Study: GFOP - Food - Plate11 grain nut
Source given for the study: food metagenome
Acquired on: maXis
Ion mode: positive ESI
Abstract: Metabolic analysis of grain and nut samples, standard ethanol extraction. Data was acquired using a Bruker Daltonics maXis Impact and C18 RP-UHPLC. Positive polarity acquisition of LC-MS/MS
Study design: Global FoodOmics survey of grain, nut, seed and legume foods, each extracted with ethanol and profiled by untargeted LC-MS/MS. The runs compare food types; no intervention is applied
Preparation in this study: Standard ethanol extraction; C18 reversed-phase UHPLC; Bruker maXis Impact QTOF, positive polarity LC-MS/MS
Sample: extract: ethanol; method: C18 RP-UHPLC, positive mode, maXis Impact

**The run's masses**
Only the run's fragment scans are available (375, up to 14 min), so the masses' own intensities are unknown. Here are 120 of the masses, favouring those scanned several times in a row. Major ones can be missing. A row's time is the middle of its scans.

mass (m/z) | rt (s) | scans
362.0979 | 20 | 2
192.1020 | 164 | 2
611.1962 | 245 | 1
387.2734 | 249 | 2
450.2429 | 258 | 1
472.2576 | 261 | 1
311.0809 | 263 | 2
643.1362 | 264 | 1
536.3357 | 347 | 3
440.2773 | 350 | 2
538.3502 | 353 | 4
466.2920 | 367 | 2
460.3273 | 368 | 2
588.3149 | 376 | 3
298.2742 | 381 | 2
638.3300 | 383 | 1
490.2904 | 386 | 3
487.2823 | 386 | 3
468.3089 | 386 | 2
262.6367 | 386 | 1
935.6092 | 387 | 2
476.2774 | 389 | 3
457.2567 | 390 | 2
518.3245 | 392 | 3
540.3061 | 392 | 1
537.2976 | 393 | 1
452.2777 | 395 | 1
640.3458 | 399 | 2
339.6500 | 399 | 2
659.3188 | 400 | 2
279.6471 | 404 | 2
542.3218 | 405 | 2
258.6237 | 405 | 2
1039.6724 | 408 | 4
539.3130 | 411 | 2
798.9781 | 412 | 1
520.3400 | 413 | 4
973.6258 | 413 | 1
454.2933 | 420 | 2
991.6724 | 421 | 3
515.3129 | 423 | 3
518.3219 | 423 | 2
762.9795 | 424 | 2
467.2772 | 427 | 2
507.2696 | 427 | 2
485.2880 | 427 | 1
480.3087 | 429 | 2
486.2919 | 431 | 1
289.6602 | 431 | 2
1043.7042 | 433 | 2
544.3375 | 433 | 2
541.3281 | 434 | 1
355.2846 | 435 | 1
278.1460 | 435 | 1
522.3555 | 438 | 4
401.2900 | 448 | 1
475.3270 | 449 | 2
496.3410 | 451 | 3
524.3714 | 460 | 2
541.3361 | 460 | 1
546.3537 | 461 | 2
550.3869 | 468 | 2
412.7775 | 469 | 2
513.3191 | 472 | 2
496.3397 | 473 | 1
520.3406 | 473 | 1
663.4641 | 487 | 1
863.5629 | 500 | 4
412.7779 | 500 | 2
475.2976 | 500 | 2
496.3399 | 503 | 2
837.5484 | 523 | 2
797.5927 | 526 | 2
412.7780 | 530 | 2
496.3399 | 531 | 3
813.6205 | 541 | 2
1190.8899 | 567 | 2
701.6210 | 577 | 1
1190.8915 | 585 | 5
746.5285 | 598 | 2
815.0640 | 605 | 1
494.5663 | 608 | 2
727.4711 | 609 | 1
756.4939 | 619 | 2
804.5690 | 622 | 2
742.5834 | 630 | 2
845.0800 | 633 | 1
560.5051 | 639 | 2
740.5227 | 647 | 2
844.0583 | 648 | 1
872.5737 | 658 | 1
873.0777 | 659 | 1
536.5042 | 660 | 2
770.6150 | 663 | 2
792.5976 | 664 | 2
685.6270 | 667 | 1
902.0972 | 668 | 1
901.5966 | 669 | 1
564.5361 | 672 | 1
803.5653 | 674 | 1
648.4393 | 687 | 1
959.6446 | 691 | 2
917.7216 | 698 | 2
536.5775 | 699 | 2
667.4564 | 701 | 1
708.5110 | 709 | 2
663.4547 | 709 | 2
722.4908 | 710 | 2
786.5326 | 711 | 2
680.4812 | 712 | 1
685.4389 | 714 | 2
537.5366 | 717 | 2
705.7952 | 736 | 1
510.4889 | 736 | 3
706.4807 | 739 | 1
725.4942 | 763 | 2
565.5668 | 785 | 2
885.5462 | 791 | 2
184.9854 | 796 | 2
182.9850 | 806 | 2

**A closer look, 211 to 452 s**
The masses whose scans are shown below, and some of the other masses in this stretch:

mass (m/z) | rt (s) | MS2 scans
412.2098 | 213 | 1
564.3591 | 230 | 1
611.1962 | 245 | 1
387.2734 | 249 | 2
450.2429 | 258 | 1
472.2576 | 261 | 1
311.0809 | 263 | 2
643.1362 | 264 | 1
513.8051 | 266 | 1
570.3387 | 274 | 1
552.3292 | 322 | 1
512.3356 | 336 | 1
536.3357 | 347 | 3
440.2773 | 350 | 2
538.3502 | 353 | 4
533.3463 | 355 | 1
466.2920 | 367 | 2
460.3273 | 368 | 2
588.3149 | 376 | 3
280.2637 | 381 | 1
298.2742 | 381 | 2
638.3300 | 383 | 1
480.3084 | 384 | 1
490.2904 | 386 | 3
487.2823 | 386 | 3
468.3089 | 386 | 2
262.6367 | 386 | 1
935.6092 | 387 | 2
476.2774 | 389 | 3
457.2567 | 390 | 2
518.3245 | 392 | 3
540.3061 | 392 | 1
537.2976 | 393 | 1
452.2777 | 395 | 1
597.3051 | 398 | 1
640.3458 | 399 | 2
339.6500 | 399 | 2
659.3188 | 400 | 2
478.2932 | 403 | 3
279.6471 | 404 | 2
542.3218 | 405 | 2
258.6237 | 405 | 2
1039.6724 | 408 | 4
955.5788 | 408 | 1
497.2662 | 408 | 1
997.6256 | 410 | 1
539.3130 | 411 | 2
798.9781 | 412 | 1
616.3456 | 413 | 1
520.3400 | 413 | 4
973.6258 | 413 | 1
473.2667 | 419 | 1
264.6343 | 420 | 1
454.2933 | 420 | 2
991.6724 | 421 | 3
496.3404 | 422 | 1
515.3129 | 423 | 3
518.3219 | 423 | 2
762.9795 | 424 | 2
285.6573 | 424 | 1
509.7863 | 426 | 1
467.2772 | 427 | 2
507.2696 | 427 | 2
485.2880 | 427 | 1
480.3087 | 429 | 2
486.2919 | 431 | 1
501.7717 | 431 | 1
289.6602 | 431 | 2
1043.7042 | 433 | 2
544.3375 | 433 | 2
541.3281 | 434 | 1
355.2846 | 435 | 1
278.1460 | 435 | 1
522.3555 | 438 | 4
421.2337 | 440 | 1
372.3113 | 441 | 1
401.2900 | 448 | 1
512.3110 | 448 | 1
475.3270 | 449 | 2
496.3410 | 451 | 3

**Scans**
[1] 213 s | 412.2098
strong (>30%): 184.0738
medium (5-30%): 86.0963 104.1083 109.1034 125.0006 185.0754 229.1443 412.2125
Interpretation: Tentatively the lipid LPC 9:1;O (C17H34NO8P, [M+H]+).
Assigned peaks: 86.0963 = C5H12N+; 125.0006 = C2H6O4P+; 229.1443 = C12H21O4+ loss of C5H14NO4P; 412.2125 = C17H35NO8P+ precursor

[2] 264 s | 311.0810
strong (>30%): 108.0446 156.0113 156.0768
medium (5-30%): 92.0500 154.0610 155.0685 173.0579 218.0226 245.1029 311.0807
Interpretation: Likely Sulfadimethoxine, COc1cc(NS(=O)(=O)c2ccc(N)cc2)nc(OC)n1 (C12H14N4O4S, [M+H]+). Likely class: Benzene and substituted derivatives.
Assigned peaks: 92.0500 = C6H6N+ (*c1ccc(N)cc1); 108.0446 = C6H6NO+; 154.0610 = C6H8N3O2+ (*Nc1cc(OC)nc(OC)n1); 156.0113 = C6H6NO2S+ (*S(=O)(=O)c1ccc(N)cc1); 156.0768 = C6H10N3O2+ (*Nc1cc(OC)nc(OC)n1); 218.0226 = C6H8N3O4S+ (*S(=O)(=O)Nc1cc(OC)nc(OC)n1); 245.1029 = C12H13N4O2+ loss of H2O2S; 311.0807 = C12H15N4O4S+ precursor
Possible structures for C12H14N4O4S [M+H]+ (probability): Sulfadimethoxine, COc1cc(NS(=O)(=O)c2ccc(N)cc2)nc(OC)n1, p=79%; sulphamoprine, COc1cc(OC)nc(NS(=O)(=O)c2ccc(N)cc2)n1, p=9%; Sulfadoxine, COc1ncnc(NS(=O)(=O)c2ccc(N)cc2)c1OC, p=5%; not listed, p=7%

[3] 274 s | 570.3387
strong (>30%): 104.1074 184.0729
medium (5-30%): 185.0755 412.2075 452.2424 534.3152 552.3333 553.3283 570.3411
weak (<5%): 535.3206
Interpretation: Tentatively the lipid LPC 18:1;O3 (C26H52NO10P, [M+H]+).
Assigned peaks: 104.1074 = C5H14NO+; 452.2424 = C20H39NO8P+ loss of C6H14O2; 570.3411 = C26H53NO10P+ precursor

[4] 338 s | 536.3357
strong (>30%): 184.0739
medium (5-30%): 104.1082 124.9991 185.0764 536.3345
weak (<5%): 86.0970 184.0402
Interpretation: Tentatively the lipid LPC 18:2;O (C26H50NO8P, [M+H]+).
Assigned peaks: 86.0970 = C5H12N+; 124.9991 = C2H6O4P+; 184.0402 = C11H6NO2+; 536.3345 = C26H51NO8P+ precursor

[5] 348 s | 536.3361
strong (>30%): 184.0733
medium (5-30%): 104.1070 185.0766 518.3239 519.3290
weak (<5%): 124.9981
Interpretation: Ion C26H51NO8P+, likely [M+H]+ of C26H50NO8P; structure open. Likely class: Glycerophospholipids.
Assigned peaks: 104.1070 = C5H14NO+; 518.3239 = C26H49NO7P+ loss of H2O

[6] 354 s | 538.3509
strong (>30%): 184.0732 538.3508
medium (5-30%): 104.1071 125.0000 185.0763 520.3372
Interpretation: Likely the lipid LPC 18:1;O (C26H52NO8P, [M+H]+).
Assigned peaks: 104.1071 = C5H14NO+; 125.0000 = C2H6O4P+; 538.3508 = C26H53NO8P+ precursor

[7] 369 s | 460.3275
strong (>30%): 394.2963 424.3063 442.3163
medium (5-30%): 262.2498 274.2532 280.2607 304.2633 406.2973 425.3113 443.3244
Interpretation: Mass differences fit H2O to 442.3163, 2 H2O to 424.3063.

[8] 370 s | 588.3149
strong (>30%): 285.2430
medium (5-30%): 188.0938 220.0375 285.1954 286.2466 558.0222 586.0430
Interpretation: Best ion formula, uncertain: C25H51NO12P+. A better scan would help confirm this.
Assigned peaks: 220.0375 = C7H11NO5P+; 285.2430 = C17H33O3+

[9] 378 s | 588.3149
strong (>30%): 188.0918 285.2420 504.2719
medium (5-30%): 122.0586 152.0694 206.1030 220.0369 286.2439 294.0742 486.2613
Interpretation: Ion C25H51NO12P+, likely [M+H]+ of C25H50NO12P; structure open. Likely class: Glycerophospholipids.
Assigned peaks: 188.0918 = C8H14NO4+; 206.1030 = C8H16NO5+; 220.0369 = C7H11NO5P+; 285.2420 = C17H33O3+; 294.0742 = C10H17NO7P+; 486.2613 = C24H41NO7P+; 504.2719 = C24H43NO8P+

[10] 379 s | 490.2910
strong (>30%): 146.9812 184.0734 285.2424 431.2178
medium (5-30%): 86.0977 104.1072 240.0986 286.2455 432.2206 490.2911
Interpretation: Tentatively the lipid LPC 14:0 (C22H46NO7P, [M+Na]+).
Assigned peaks: 104.1072 = C5H14NO+; 146.9812 = C2H5NaO4P+; 285.2424 = C17H33O3+; 431.2178 = C19H37NaO7P+ loss of C3H9N; 490.2911 = C22H46NNaO7P+ precursor

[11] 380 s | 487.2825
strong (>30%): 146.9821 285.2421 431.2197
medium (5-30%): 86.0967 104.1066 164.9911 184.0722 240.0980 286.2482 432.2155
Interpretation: Mass differences fit C4H8 to 431.2197. Small ions: 104.1066 C5H14NO+, 86.0967 C5H12N+.

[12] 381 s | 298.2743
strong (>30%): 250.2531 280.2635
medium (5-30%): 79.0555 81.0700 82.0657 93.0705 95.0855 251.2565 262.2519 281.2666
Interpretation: Tentatively the lipid SPB 18:2;O2 (C18H35NO2, [M+H]+).
Assigned peaks: 81.0700 = C6H9+; 82.0657 = C5H8N+; 93.0705 = C7H9+; 95.0855 = C7H11+; 250.2531 = C17H32N+ loss of CH4O2; 280.2635 = C18H34NO+ loss of H2O

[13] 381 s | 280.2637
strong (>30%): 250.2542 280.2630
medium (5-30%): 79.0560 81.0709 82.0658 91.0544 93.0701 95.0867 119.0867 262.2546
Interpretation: Elutes with scan 12, and the two masses fit one molecule, C18H35NO2, as [M+H]+ there and [M+H-H2O]+ here. The ion is then C18H34NO+.

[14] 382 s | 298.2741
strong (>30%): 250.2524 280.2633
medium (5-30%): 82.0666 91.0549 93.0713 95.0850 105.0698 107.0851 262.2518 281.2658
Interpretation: Ion C18H36NO2+, likely [M+H]+ of C18H35NO2; structure open.
Assigned peaks: 91.0549 = C7H7+; 95.0850 = C7H11+; 105.0698 = C8H9+; 107.0851 = C8H11+; 250.2524 = C17H32N+ loss of CH4O2; 280.2633 = C18H34NO+ loss of H2O

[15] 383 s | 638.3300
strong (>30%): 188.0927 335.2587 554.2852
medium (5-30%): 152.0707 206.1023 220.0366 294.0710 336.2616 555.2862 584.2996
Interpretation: Tentatively Hexosyl LPE 18:3, CCC=CCC=CCC=CCCCCCCCC(=O)OC(CO)COP(=O)(O)OCCNC1OC(CO)C(O)C(O)C1O or a related isomer (C29H52NO12P, [M+H]+). Likely class: Glycerophospholipids.
Assigned peaks: 152.0707 = C8H10NO2+; 188.0927 = C8H14NO4+; 206.1023 = C8H16NO5+; 220.0366 = C7H11NO5P+; 335.2587 = C21H35O3+; 584.2996 = C29H47NO9P+ loss of 3 H2O
Possible structures for C29H52NO12P [M+H]+ (probability): Hexosyl LPE 18:3, CCC=CCC=CCC=CCCCCCCCC(=O)OC(CO)COP(=O)(O)OCCNC1OC(CO)C(O)C(O)C1O, p=19%; CCC=CCC=CCC=CCCCCCCCC(=O)OCC(O)COP(=O)(O)OCCNCC1(O)OCC(O)C(O)C1O (in silico), p=7%; CCC=CCC=CCC=CCCCCCCCC(=O)OC(CO)COP(=O)(O)OCCNCC1(O)OCC(O)C(O)C1O (in silico), p=4%; not listed, p=70%

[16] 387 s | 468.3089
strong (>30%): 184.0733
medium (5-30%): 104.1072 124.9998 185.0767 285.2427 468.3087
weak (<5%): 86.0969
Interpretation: Appears at about the same time as scan 10, and together they fit one molecule, C22H46NO7P, as [M+Na]+ there and [M+H]+ here. Lipid: LPC 14:0 (C22H46NO7P, [M+H]+).
Assigned peaks: 86.0969 = C5H12N+; 104.1072 = C5H14NO+; 124.9998 = C2H6O4P+; 285.2427 = C17H33O3+ loss of C5H14NO4P; 468.3087 = C22H47NO7P+ precursor

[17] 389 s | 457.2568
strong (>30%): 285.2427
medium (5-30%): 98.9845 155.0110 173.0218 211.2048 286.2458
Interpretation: Tentatively the lipid LPG 14:0 (C20H41O9P, [M+H]+).
Assigned peaks: 98.9845 = H4O4P+; 155.0110 = C3H8O5P+; 173.0218 = C3H10O6P+; 211.2048 = C14H27O+; 285.2427 = C17H33O3+ loss of C3H9O6P

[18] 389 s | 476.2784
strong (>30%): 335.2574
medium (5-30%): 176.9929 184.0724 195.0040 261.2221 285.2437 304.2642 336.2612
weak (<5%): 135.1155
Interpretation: Composition C23H43NO7P+; not identified further. Likely class: Glycerophospholipids.
Assigned peaks: 261.2221 = C18H29O+; 285.2437 = C17H33O3+ loss of C6H10NO4P; 304.2642 = C20H34NO+ loss of C3H9O6P; 335.2574 = C21H35O3+ loss of C2H8NO4P

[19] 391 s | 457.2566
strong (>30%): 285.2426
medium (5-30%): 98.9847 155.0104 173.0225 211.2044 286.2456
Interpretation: Tentatively the lipid LPG 14:0 (C20H41O9P, [M+H]+).
Assigned peaks: 98.9847 = H4O4P+; 155.0104 = C3H8O5P+; 285.2426 = C17H33O3+ loss of C3H9O6P

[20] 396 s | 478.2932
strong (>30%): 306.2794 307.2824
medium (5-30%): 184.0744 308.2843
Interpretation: Tentatively GP-NAE 18:2, CCCCCC=CCC=CCCCCCCCC(=O)NCCOP(=O)(O)OCC(O)CO or a related isomer (C23H44NO7P, [M+H]+). Likely class: Glycerophospholipids.
Assigned peaks: 306.2794 = C20H36NO+ loss of C3H9O6P

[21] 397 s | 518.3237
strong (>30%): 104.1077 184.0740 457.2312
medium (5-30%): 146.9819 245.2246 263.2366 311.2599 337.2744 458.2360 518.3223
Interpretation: Ion C26H49NO7P+, likely [M+H]+ of C26H48NO7P; structure open. Likely class: Glycerophospholipids.
Assigned peaks: 104.1077 = C5H14NO+; 263.2366 = C18H31O+; 337.2744 = C21H37O3+ loss of C5H12NO4P; 518.3223 = C26H49NO7P+ precursor

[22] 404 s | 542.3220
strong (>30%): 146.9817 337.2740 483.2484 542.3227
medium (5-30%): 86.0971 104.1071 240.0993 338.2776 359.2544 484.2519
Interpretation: Ion C26H50NNaO7P+, likely [M+Na]+ of C26H50NO7P; structure open. Likely class: Glycerophospholipids.
Assigned peaks: 86.0971 = C5H12N+; 104.1071 = C5H14NO+; 146.9817 = C2H5NaO4P+; 337.2740 = C21H37O3+; 483.2484 = C23H41NaO7P+ loss of C3H9N

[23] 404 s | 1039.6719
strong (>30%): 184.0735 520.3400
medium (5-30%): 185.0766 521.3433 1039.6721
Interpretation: Comes out with scan 22, and the two masses fit one molecule, C26H50NO7P, as [M+Na]+ there and [2M+H]+ here. So this ion is probably C52H101N2O14P2+.

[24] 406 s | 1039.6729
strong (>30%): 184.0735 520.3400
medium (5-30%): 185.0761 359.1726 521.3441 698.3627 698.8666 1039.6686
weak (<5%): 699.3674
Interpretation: Comes out with scan 22, and the two masses fit one molecule, C26H50NO7P, as [M+Na]+ there and [2M+H]+ here. That would make the ion C52H101N2O14P2+.
Assigned peaks: 359.1726 = C16H28N2O5P+; 698.3627 = C28H62NO14P2+; 1039.6686 = C52H101N2O14P2+ precursor

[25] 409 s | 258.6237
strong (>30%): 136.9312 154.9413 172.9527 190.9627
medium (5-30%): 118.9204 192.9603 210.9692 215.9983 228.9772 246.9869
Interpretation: Likely inorganic or metal-containing ion.

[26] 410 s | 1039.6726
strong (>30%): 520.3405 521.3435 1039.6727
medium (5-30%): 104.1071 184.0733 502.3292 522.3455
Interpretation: Appears at about the same time as scan 22, and together they fit one molecule, C26H50NO7P, as [M+Na]+ there and [2M+H]+ here. So this ion is probably C52H101N2O14P2+.

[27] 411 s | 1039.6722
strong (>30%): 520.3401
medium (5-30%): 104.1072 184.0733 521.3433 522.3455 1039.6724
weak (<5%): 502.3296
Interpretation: Elutes with scan 22, and the two masses fit one molecule, C26H50NO7P, as [M+Na]+ there and [2M+H]+ here. That would make the ion C52H101N2O14P2+.

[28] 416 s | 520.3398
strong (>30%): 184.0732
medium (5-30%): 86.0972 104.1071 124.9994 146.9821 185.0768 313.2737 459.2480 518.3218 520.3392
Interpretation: Tentatively the lipid LPC 18:2 (C26H50NO7P, [M+H]+).
Assigned peaks: 86.0972 = C5H12N+; 104.1071 = C5H14NO+; 124.9994 = C2H6O4P+; 313.2737 = C19H37O3+; 520.3392 = C26H51NO7P+ precursor

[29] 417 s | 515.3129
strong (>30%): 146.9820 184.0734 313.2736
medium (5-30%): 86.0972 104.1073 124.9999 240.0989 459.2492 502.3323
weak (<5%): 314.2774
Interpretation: Mass differences fit C4H8 to 459.2492. Small ions: 104.1073 C5H14NO+. Possible markers: 104.1073 (choline).

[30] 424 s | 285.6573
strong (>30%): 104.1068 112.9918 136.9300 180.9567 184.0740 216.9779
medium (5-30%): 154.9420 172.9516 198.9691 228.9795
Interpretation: No annotation.

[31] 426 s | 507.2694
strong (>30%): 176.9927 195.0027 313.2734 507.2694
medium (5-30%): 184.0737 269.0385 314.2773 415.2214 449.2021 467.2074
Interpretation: Likely the lipid LPG 16:0 (C22H45O9P, [M+Na]+).
Assigned peaks: 176.9927 = C3H7NaO5P+; 195.0027 = C3H9NaO6P+; 313.2734 = C19H37O3+ loss of C3H8NaO6P; 415.2214 = C19H37NaO6P+ loss of C3H8O3; 507.2694 = C22H45NaO9P+ precursor

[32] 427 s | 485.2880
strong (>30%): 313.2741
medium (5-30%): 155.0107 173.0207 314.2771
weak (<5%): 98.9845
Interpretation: Comes out with scan 31, and together they fit one molecule, C22H45O9P, as [M+Na]+ there and [M+H]+ here. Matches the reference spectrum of LPG 16:0: C22H45O9P, ion [M+H]+. Branching and the place of the chain on the backbone are not determined. Compound class: lysophosphatidylglycerol.
Assigned peaks: 155.0107 = C3H8O5P+; 173.0207 = C3H10O6P+; 313.2741 = C19H37O3+ loss of C3H9O6P

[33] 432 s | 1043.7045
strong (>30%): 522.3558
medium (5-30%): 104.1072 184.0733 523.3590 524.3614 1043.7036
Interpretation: Composition C52H105N2O14P2+; not identified further. Some main peaks are unassigned, so the spectrum may be mixed.

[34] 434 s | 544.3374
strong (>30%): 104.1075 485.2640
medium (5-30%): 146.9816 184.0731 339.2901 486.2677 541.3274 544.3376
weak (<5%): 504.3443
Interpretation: Tentative: LPC 18:1 (C26H52NO7P, [M+Na]+). The chain is known only by its carbons and double bonds.
Assigned peaks: 104.1075 = C5H14NO+; 146.9816 = C2H5NaO4P+; 339.2901 = C21H39O3+; 485.2640 = C23H43NaO7P+ loss of C3H9N

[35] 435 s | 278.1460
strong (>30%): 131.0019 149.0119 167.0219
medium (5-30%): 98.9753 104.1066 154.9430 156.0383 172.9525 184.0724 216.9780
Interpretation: Small ions: 104.1066 C5H14NO+.

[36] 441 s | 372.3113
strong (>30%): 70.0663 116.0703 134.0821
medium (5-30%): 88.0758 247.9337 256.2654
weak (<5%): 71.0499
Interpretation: Small ions: 116.0703 C5H10NO2+, 88.0758 C4H10NO+.

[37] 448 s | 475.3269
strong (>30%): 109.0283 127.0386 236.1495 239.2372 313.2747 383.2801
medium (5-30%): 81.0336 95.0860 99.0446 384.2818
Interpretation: Mass differences fit C6H10O5 to 313.2747. Small ions: 109.0283 C6H5O2+, 99.0446 C5H7O2+, 95.0860 C7H11+, 81.0336 C5H5O+.

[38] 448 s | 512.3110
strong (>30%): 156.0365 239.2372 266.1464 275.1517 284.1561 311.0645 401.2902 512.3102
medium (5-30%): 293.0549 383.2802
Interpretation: No confident match or formula.

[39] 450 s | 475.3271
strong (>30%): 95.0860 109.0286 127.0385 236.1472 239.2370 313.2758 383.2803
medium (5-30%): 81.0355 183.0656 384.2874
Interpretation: Small ions: 109.0286 C6H5O2+, 95.0860 C7H11+.

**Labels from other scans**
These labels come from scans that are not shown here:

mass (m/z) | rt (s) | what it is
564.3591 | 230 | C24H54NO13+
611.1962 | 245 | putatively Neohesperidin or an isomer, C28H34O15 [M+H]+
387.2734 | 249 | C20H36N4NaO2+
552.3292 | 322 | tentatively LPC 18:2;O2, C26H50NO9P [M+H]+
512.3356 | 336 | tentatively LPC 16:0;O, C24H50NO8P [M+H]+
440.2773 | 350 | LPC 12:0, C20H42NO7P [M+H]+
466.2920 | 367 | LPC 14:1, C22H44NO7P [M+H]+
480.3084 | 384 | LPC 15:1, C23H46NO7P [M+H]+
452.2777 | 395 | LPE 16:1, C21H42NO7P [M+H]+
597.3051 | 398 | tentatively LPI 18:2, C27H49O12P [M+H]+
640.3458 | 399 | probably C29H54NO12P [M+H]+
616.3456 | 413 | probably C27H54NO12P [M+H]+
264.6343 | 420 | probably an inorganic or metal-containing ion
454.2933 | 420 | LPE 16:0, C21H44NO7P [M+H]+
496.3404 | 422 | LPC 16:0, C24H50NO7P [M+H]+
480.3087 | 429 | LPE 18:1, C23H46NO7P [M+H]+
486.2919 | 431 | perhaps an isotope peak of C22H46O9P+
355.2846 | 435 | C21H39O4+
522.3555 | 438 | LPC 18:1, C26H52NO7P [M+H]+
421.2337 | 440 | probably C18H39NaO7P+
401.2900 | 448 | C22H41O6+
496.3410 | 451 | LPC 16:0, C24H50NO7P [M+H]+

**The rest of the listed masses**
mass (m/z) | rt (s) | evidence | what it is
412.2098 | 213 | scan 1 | tentatively LPC 9:1;O, C17H34NO8P [M+H]+
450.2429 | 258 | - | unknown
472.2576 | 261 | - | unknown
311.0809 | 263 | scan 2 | likely Sulfadimethoxine, C12H14N4O4S [M+H]+, often an added standard
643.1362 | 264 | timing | probably [2M+Na]+ of the molecule that gives 311.0809 (likely Sulfadimethoxine), often an added standard
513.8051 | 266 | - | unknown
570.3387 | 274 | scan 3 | tentatively LPC 18:1;O3, C26H52NO10P [M+H]+
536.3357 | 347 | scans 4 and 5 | tentatively LPC 18:2;O, C26H50NO8P [M+H]+
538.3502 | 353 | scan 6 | likely LPC 18:1;O, C26H52NO8P [M+H]+
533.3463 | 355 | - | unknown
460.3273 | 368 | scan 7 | unknown
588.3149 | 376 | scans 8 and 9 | probably C25H50NO12P [M+H]+
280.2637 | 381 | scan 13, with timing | probably [M+H-H2O]+ of the molecule that gives 298.2742 (tentatively SPB 18:2;O2)
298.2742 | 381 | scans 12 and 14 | tentatively SPB 18:2;O2, C18H35NO2 [M+H]+
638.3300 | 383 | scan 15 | tentatively Hexosyl LPE 18:3 or an isomer, C29H52NO12P [M+H]+
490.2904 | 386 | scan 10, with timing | probably [M+Na]+ of the molecule that gives 468.3089 (LPC 14:0)
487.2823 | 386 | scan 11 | unknown
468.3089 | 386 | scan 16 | LPC 14:0, C22H46NO7P [M+H]+
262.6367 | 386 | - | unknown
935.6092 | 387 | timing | probably [2M+H]+ of the molecule that gives 468.3089 (LPC 14:0)
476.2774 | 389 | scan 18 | C23H43NO7P+
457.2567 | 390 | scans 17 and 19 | tentatively LPG 14:0, C20H41O9P [M+H]+
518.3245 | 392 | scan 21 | probably C26H48NO7P [M+H]+
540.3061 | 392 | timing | probably [M+Na]+ of the molecule that gives 518.3245 (C26H48NO7P)
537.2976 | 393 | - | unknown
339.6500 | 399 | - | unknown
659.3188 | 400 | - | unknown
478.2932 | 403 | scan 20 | tentatively GP-NAE 18:2 or an isomer, C23H44NO7P [M+H]+
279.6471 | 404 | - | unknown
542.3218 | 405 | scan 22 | probably C26H50NO7P [M+Na]+
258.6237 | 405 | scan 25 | probably an inorganic or metal-containing ion
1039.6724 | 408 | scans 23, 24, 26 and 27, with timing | probably [2M+H]+ of the molecule that gives 542.3218 (C26H50NO7P)
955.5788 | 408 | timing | probably [2M+H]+ of the molecule that gives 478.2932 (tentatively GP-NAE 18:2 or an isomer)
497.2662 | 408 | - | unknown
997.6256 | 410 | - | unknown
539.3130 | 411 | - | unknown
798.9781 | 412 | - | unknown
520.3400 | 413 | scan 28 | tentatively LPC 18:2, C26H50NO7P [M+H]+
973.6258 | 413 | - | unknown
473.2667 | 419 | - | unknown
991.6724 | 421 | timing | probably [2M+H]+ of the molecule that gives 496.3404 (LPC 16:0)
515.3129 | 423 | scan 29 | unknown
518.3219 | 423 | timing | probably [M+Na]+ of the molecule that gives 496.3404 (LPC 16:0)
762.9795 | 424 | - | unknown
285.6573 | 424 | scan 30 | unknown
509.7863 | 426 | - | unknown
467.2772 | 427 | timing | probably [M+H-H2O]+ of the molecule that gives 485.2880 (putatively LPG 16:0)
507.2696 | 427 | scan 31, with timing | probably [M+Na]+ of the molecule that gives 485.2880 (putatively LPG 16:0)
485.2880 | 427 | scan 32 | putatively LPG 16:0, C22H45O9P [M+H]+
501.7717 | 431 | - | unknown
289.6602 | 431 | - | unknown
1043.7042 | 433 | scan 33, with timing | probably [2M+H]+ of the molecule that gives 544.3375 (tentatively LPC 18:1 or an isomer)
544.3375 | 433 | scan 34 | tentatively LPC 18:1 or an isomer, C26H52NO7P [M+Na]+
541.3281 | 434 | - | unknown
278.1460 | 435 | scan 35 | unknown
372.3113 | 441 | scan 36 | unknown
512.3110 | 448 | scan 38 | unknown
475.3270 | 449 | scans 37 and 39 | unknown

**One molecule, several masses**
- At 263 s, 2 masses probably come from one molecule, likely Sulfadimethoxine (C12H14N4O4S), often an added standard: 311.0809 [M+H]+ and 643.1362 [2M+Na]+.
- At 381 s, 2 masses probably come from one molecule, tentatively SPB 18:2;O2 (C18H35NO2): 298.2742 [M+H]+ and 280.2637 [M+H-H2O]+.
- At 386 s, 3 masses probably come from one molecule, LPC 14:0 (C22H46NO7P): 468.3089 [M+H]+, 490.2904 [M+Na]+ and 935.6092 [2M+H]+.
- At 392 s, 2 masses probably come from one molecule, C26H48NO7P: 518.3245 [M+H]+ and 540.3061 [M+Na]+.
- At 403 s, 2 masses probably come from one molecule, tentatively GP-NAE 18:2 or an isomer (C23H44NO7P): 478.2932 [M+H]+ and 955.5788 [2M+H]+.
- At 405 s, 2 masses probably come from one molecule, C26H50NO7P: 542.3218 [M+Na]+ and 1039.6724 [2M+H]+.
- At 422 s, 3 masses probably come from one molecule, LPC 16:0 (C24H50NO7P): 496.3404 [M+H]+, 518.3219 [M+Na]+ and 991.6724 [2M+H]+.
- At 427 s, 3 masses probably come from one molecule, putatively LPG 16:0 (C22H45O9P): 485.2880 [M+H]+, 507.2696 [M+Na]+ and 467.2772 [M+H-H2O]+.
- At 433 s, 2 masses probably come from one molecule, tentatively LPC 18:1 or an isomer (C26H52NO7P): 544.3375 [M+Na]+ and 1043.7042 [2M+H]+.